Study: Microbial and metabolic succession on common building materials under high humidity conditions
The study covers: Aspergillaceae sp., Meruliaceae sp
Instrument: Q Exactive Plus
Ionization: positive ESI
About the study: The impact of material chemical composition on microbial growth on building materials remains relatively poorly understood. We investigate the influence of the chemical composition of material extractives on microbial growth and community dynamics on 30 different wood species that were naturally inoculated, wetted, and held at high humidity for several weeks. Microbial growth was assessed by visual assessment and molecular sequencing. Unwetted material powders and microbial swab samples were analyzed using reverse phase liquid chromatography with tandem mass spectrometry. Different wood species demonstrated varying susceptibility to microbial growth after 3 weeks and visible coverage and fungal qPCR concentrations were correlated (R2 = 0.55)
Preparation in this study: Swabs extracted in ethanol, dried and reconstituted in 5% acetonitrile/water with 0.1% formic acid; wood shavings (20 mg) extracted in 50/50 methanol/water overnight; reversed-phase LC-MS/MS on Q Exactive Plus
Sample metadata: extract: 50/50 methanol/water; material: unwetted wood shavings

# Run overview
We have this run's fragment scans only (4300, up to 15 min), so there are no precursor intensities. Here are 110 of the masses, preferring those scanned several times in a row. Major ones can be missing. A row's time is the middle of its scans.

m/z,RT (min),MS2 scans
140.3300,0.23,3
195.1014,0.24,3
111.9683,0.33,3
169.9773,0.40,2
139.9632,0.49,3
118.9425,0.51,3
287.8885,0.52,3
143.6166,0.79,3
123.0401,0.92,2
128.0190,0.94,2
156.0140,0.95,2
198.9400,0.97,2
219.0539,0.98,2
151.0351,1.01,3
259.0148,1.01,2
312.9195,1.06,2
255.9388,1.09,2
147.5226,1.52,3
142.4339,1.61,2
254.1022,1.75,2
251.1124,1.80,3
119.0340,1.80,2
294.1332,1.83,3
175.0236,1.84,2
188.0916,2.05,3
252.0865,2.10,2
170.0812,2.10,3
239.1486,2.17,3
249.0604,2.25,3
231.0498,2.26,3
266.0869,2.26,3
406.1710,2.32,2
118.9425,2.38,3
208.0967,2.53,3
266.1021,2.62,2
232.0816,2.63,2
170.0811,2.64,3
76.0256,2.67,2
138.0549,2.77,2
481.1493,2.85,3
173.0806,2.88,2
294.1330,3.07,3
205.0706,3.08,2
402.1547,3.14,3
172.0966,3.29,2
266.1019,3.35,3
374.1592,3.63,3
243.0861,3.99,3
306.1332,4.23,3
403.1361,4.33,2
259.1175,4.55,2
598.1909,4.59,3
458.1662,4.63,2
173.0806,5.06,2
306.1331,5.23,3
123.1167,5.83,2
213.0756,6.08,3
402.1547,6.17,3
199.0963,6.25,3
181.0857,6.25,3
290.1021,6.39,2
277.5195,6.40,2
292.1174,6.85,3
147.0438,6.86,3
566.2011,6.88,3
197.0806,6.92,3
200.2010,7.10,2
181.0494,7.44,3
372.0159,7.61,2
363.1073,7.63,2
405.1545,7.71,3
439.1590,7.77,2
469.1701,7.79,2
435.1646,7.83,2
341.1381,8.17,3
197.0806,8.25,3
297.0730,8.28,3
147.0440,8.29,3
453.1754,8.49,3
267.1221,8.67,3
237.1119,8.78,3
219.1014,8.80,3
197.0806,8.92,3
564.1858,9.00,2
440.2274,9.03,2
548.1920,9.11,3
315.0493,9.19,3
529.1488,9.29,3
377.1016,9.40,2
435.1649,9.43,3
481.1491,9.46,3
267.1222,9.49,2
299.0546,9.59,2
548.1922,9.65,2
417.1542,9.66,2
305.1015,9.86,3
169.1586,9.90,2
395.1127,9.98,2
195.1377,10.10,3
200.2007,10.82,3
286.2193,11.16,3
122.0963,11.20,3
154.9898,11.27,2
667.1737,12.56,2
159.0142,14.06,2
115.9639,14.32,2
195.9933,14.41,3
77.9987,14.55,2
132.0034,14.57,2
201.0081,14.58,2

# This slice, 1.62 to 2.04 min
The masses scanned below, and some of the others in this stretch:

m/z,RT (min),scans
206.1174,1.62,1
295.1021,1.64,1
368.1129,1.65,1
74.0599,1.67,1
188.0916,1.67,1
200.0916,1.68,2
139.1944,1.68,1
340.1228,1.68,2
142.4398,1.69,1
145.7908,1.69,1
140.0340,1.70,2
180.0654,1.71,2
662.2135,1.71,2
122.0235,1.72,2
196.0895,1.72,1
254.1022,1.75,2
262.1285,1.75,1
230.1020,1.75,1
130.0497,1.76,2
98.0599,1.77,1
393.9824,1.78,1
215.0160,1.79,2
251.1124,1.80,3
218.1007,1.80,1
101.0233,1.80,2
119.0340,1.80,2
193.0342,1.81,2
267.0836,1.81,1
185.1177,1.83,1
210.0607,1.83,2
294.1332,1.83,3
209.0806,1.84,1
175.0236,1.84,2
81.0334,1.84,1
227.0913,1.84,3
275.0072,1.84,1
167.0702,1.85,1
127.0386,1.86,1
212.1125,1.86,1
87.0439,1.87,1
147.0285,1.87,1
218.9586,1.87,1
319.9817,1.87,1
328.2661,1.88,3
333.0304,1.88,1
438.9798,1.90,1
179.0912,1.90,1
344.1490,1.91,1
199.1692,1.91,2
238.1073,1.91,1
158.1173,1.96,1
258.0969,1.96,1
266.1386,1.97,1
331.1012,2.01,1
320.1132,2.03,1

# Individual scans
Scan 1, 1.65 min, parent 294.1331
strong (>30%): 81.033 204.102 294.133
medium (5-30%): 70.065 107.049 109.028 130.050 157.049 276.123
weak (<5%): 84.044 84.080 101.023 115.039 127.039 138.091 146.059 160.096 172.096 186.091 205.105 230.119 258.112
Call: C15H20NO5+; most likely C15H19NO5 as [M+H]+. No structure assigned.
Peak assignments: 294.133 C15H20NO5+ precursor; 276.123 C15H18NO4+ loss of H2O; 258.112 C15H16NO3+ loss of 2 H2O; 204.102 C12H14NO2+ loss of C3H6O3; 186.091 C12H12NO+; 172.096 C8H14NO3+; 160.096 C7H14NO3+; 157.049 C7H9O4+; 146.059 C9H8NO+; 138.091 C8H12NO+; 130.050 C5H8NO3+; 127.039 C6H7O3+; 115.039 C5H7O3+; 109.028 C6H5O2+; 107.049 C7H7O+; 101.023 C4H5O3+; 84.080 C5H10N+; 84.044 C4H6NO+; 81.033 C5H5O+; 70.065 C4H8N+

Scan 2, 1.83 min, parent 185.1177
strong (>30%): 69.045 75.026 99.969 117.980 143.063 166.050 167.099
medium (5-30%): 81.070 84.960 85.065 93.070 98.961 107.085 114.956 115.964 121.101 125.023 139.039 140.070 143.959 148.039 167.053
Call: Ion formula probably C10H17O3+. Another ion of the same compound would help confirm this. Some main peaks are unassigned, so the spectrum may be mixed.

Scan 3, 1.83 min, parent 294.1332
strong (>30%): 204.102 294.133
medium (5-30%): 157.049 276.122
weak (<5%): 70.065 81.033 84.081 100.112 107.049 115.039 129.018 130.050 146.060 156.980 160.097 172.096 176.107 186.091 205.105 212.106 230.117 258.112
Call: C15H20NO5+; most likely C15H19NO5 as [M+H]+. No structure assigned.
Peak assignments: 294.133 C15H20NO5+ precursor; 276.122 C15H18NO4+ loss of H2O; 258.112 C15H16NO3+ loss of 2 H2O; 230.117 C14H16NO2+ loss of CH2O2 + H2O; 212.106 C14H14NO+; 204.102 C12H14NO2+ loss of C3H6O3; 186.091 C12H12NO+; 176.107 C11H14NO+; 172.096 C8H14NO3+; 160.097 C7H14NO3+; 157.049 C7H9O4+; 146.060 C9H8NO+; 130.050 C5H8NO3+; 129.018 C5H5O4+; 115.039 C5H7O3+; 107.049 C7H7O+; 100.112 C6H14N+; 84.081 C5H10N+; 81.033 C5H5O+; 70.065 C4H8N+

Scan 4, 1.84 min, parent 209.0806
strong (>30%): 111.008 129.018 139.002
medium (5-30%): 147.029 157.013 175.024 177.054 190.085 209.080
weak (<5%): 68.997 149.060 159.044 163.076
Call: Composition C11H13O4+; not identified further.
Peak assignments: 209.080 C11H13O4+ precursor; 177.054 C10H9O3+ loss of CH4O; 149.060 C9H9O2+ loss of C2H4O2; 129.018 C5H5O4+ loss of C6H8; 111.008 C5H3O3+ loss of C6H10O

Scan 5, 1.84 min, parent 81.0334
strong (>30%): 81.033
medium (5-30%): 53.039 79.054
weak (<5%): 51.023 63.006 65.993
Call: Ion formula probably C5H5O+.
Peak assignments: 81.033 C5H5O+ precursor; 53.039 C4H5+ loss of CO; 51.023 C4H3+ loss of CH2O

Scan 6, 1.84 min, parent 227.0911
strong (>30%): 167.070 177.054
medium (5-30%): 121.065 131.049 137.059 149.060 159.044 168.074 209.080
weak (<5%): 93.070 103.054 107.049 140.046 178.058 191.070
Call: C11H15O5+; most likely C11H14O5 as [M+H]+. No structure assigned.
Peak assignments: 209.080 C11H13O4+ loss of H2O; 177.054 C10H9O3+; 167.070 C9H11O3+ loss of C2H4O2; 159.044 C10H7O2+; 149.060 C9H9O2+ loss of C2H6O3; 137.059 C8H9O2+ loss of C3H6O3; 131.049 C9H7O+; 121.065 C8H9O+

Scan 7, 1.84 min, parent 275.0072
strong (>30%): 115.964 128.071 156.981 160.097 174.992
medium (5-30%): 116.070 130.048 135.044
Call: No confident formula. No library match.

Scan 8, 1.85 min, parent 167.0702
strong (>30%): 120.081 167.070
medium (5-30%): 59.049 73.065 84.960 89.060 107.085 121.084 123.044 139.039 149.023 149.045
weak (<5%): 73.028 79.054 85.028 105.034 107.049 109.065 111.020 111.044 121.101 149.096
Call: Mass differences fit C2H4 to 139.039, C2H4O2 to 107.049. Small ions: 139.039 C7H7O3+, 123.044 C7H7O2+, 111.044 C6H7O2+, 109.065 C7H9O+, 107.085 C8H11+, 107.049 C7H7O+, 89.060 C4H9O2+, 85.028 C4H5O2+, 79.054 C6H7+, 73.065 C4H9O+, 73.028 C3H5O2+, 59.049 C3H7O+. No confident formula. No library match.

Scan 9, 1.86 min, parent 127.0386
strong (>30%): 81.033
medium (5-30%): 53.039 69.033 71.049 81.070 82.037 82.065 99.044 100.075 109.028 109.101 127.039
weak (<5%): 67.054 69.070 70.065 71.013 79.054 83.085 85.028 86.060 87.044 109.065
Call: Composition C6H7O3+; not identified further.
Peak assignments: 127.039 C6H7O3+ precursor; 109.028 C6H5O2+ loss of H2O; 99.044 C5H7O2+ loss of CO; 85.028 C4H5O2+ loss of C2H2O; 81.033 C5H5O+ loss of CH2O2; 71.049 C4H7O+ loss of C2O2; 71.013 C3H3O2+ loss of C3H4O; 69.033 C4H5O+ loss of C2H2O2; 53.039 C4H5+ loss of C2H2O3

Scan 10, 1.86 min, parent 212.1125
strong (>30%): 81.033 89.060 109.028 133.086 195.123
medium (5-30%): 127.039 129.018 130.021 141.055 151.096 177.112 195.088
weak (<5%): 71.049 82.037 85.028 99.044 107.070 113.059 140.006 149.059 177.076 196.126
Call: C7H18NO6+; most likely C7H14O6 as [M+NH4]+. No structure assigned. Class: Organooxygen compounds.
Chance of each structure for C7H14O6 [M+NH4]+: Quebrachitol, COC1C(O)C(O)C(O)C(O)C1O: 0.36; COC1C(O)C(O)C(O)C1(O)CO (in silico): 0.03; other: 0.61
Peak assignments: 151.096 C6H15O4+ loss of CH3NO2; 141.055 C7H9O3+; 133.086 C6H13O3+ loss of CH5NO3; 127.039 C6H7O3+; 109.028 C6H5O2+; 99.044 C5H7O2+; 89.060 C4H9O2+; 81.033 C5H5O+

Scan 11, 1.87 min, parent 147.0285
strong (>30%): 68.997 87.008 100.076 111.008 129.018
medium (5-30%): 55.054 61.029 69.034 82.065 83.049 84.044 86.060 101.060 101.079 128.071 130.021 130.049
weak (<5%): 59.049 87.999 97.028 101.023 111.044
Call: Composition C5H7O5+; not identified further. Possibly formed in the source.
Peak assignments: 129.018 C5H5O4+ loss of H2O; 111.008 C5H3O3+ loss of 2 H2O; 87.008 C3H3O3+ loss of C2H4O2; 69.034 C4H5O+ loss of CH2O4; 68.997 C3HO2+ loss of C2H6O3; 61.029 C2H5O2+ loss of C3H2O3

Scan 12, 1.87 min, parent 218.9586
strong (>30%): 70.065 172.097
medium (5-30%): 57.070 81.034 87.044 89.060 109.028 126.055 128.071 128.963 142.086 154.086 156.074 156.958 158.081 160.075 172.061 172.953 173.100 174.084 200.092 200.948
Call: Mass differences fit H2O to 200.948, CH2O2 to 172.953. No confident formula. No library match.

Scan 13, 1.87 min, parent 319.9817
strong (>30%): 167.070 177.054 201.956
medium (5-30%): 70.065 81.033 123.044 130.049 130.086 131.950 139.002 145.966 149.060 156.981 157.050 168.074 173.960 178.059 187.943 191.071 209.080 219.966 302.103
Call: Small ions: 81.033 C5H5O+, 70.065 C4H8N+. No confident formula. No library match.

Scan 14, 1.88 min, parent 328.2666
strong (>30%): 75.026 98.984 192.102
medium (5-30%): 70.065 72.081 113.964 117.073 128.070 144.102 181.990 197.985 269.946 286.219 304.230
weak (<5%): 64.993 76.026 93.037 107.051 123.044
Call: Mass differences fit C3H6 to 286.219. Small ions: 128.070 C6H10NO2+, 72.081 C4H10N+, 70.065 C4H8N+. No confident formula. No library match.

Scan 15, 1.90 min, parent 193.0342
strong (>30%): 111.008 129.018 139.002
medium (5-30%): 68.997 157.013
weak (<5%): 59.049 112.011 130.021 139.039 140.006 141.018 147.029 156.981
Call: Citric acid, C6H8O7, [M+H]+, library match (level 2). SMILES O=C(O)CC(O)(CC(=O)O)C(=O)O Isomers are not excluded.
Peak assignments: 157.013 C6H5O5+ loss of 2 H2O; 147.029 C5H7O5+ loss of CH2O2; 129.018 C5H5O4+ loss of CH2O2 + H2O; 111.008 C5H3O3+; 68.997 C3HO2+

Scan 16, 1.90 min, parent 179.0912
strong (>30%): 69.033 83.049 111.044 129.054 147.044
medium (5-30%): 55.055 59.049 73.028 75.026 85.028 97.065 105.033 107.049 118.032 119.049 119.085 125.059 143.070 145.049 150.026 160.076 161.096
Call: C7H15O5+; most likely C7H14O5 as [M+H]+. No structure assigned.
Peak assignments: 145.049 C6H9O4+; 143.070 C7H11O3+ loss of 2 H2O; 129.054 C6H9O3+; 125.059 C7H9O2+ loss of 3 H2O; 111.044 C6H7O2+; 107.049 C7H7O+; 97.065 C6H9O+; 85.028 C4H5O2+; 83.049 C5H7O+; 73.028 C3H5O2+; 69.033 C4H5O+; 59.049 C3H7O+; 55.055 C4H7+

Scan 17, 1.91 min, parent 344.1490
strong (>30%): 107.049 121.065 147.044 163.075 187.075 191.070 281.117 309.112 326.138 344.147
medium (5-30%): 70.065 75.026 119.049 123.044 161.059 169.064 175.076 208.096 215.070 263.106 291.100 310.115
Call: Composition C19H22NO5+; not identified further.
Peak assignments: 344.147 C19H22NO5+ precursor; 326.138 C19H20NO4+ loss of H2O; 309.112 C19H17O4+ loss of H2O + NH3; 291.100 C19H15O3+ loss of 2 H2O + NH3; 281.117 C18H17O3+ loss of CH5NO2; 263.106 C18H15O2+; 215.070 C13H11O3+; 208.096 C11H14NO3+; 191.070 C11H11O3+; 187.075 C12H11O2+; 175.076 C11H11O2+; 169.064 C12H9O+; 163.075 C10H11O2+; 161.059 C10H9O2+; 147.044 C9H7O2+; 123.044 C7H7O2+; 121.065 C8H9O+; 119.049 C8H7O+; 107.049 C7H7O+; 70.065 C4H8N+

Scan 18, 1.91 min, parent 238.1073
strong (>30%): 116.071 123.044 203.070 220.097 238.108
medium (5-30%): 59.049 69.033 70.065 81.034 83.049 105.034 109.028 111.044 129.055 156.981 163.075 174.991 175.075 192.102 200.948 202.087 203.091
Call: C12H16NO4+; most likely C12H15NO4 as [M+H]+. No structure assigned.
Peak assignments: 238.108 C12H16NO4+ precursor; 220.097 C12H14NO3+ loss of H2O; 203.070 C12H11O3+ loss of H2O + NH3; 202.087 C12H12NO2+ loss of 2 H2O; 192.102 C11H14NO2+ loss of CH2O2; 175.075 C11H11O2+ loss of CH5NO2; 163.075 C10H11O2+ loss of C2H5NO2; 129.055 C6H9O3+; 123.044 C7H7O2+; 116.071 C5H10NO2+; 111.044 C6H7O2+; 109.028 C6H5O2+; 105.034 C7H5O+; 83.049 C5H7O+; 81.034 C5H5O+; 70.065 C4H8N+; 69.033 C4H5O+; 59.049 C3H7O+

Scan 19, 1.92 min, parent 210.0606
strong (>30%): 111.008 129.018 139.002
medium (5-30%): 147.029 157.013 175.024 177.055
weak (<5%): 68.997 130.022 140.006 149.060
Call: Elutes with scan 15, and the two masses fit one molecule, C6H8O7, as [M+H]+ there and [M+NH4]+ here. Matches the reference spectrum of Citric acid. Formula C6H8O7, ion [M+NH4]+, structure O=C(O)CC(O)(CC(=O)O)C(=O)O. Stereochemistry is not determined.
Peak assignments: 175.024 C6H7O6+ loss of H2O + NH3; 157.013 C6H5O5+ loss of 2 H2O + NH3; 147.029 C5H7O5+ loss of CH5NO2; 129.018 C5H5O4+; 111.008 C5H3O3+; 68.997 C3HO2+

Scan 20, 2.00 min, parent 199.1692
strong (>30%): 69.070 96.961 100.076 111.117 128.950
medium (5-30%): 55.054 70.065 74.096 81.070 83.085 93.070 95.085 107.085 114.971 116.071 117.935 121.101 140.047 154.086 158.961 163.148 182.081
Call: Small ions: 111.117 C8H15+, 95.085 C7H11+, 83.085 C6H11+, 81.070 C6H9+, 69.070 C5H9+, 55.054 C4H7+. No confident formula. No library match.

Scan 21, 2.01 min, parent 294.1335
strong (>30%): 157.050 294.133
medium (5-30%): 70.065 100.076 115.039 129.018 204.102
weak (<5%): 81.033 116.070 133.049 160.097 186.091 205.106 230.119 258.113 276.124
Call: Composition C15H20NO5+; not identified further.
Peak assignments: 294.133 C15H20NO5+ precursor; 204.102 C12H14NO2+ loss of C3H6O3; 157.050 C7H9O4+; 129.018 C5H5O4+; 115.039 C5H7O3+; 100.076 C5H10NO+; 70.065 C4H8N+

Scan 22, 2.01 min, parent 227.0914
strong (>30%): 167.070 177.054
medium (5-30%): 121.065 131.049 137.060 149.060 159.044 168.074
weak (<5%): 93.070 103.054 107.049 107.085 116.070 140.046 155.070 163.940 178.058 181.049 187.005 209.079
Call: C11H15O5+; most likely C11H14O5 as [M+H]+. No structure assigned.
Peak assignments: 177.054 C10H9O3+; 167.070 C9H11O3+ loss of C2H4O2; 159.044 C10H7O2+; 149.060 C9H9O2+ loss of C2H6O3; 137.060 C8H9O2+ loss of C3H6O3; 131.049 C9H7O+; 121.065 C8H9O+

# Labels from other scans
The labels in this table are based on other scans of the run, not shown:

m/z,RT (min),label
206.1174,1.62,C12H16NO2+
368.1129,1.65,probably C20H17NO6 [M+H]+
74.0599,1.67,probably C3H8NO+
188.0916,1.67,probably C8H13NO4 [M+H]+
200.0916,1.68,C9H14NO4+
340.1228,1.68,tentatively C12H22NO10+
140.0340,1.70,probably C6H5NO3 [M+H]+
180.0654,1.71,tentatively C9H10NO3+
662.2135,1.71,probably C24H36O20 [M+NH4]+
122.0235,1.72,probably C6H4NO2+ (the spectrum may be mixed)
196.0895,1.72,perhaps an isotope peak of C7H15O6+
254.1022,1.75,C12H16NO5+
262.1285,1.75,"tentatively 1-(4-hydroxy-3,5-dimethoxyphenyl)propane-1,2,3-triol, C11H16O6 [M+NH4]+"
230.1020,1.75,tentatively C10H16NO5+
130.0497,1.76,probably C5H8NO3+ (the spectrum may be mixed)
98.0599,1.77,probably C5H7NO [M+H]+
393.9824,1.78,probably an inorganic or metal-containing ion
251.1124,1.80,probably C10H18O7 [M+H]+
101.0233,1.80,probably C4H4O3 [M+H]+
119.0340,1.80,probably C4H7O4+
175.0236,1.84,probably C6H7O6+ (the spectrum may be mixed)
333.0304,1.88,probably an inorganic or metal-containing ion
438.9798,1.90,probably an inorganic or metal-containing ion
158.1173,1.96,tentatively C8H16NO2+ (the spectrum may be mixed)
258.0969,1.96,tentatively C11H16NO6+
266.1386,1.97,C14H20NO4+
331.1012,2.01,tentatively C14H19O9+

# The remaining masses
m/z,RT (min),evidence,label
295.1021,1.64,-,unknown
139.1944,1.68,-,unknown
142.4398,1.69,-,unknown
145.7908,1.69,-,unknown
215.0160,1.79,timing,probably [M+Na]+ of the molecule that gives 193.0342 (putatively Citric acid)
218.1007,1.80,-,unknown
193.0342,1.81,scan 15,"putatively Citric acid, C6H8O7 [M+H]+"
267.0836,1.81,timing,probably [M+Na]+ of the molecule that gives 262.1285 (C11H16O6)
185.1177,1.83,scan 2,tentatively C10H17O3+ (the spectrum may be mixed)
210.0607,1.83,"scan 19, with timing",probably [M+NH4]+ of the molecule that gives 193.0342 (putatively Citric acid)
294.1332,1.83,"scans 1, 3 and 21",probably C15H19NO5 [M+H]+
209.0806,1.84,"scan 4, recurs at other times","C11H13O4+ (perhaps background, or a peak's tail)"
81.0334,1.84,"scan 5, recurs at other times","tentatively C5H5O+ (perhaps background, or a peak's tail)"
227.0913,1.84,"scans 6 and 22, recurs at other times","probably C11H14O5 [M+H]+ (perhaps background, or a peak's tail)"
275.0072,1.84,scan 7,unknown
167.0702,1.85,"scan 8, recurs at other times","unknown (perhaps background, or a peak's tail)"
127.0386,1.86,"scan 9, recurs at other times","C6H7O3+ (perhaps background, or a peak's tail)"
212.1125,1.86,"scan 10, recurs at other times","probably C7H14O6 [M+NH4]+ (perhaps background, or a peak's tail)"
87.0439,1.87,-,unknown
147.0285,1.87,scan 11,C5H7O5+
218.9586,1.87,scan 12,unknown
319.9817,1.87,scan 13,unknown
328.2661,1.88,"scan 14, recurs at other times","unknown (perhaps background, or a peak's tail)"
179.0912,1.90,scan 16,probably C7H14O5 [M+H]+
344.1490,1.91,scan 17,C19H22NO5+
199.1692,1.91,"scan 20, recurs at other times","unknown (perhaps background, or a peak's tail)"
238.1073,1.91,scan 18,probably C12H15NO4 [M+H]+
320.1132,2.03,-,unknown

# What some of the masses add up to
- At 1.75 min, 2 masses probably come from one molecule, tentatively 1-(4-hydroxy-3,5-dimethoxyphenyl)propane-1,2,3-triol (C11H16O6): 262.1285 [M+NH4]+ and 267.0836 [M+Na]+.
- At 1.81 min, 3 masses probably come from one molecule, putatively Citric acid (C6H8O7): 193.0342 [M+H]+, 215.0160 [M+Na]+ and 210.0607 [M+NH4]+.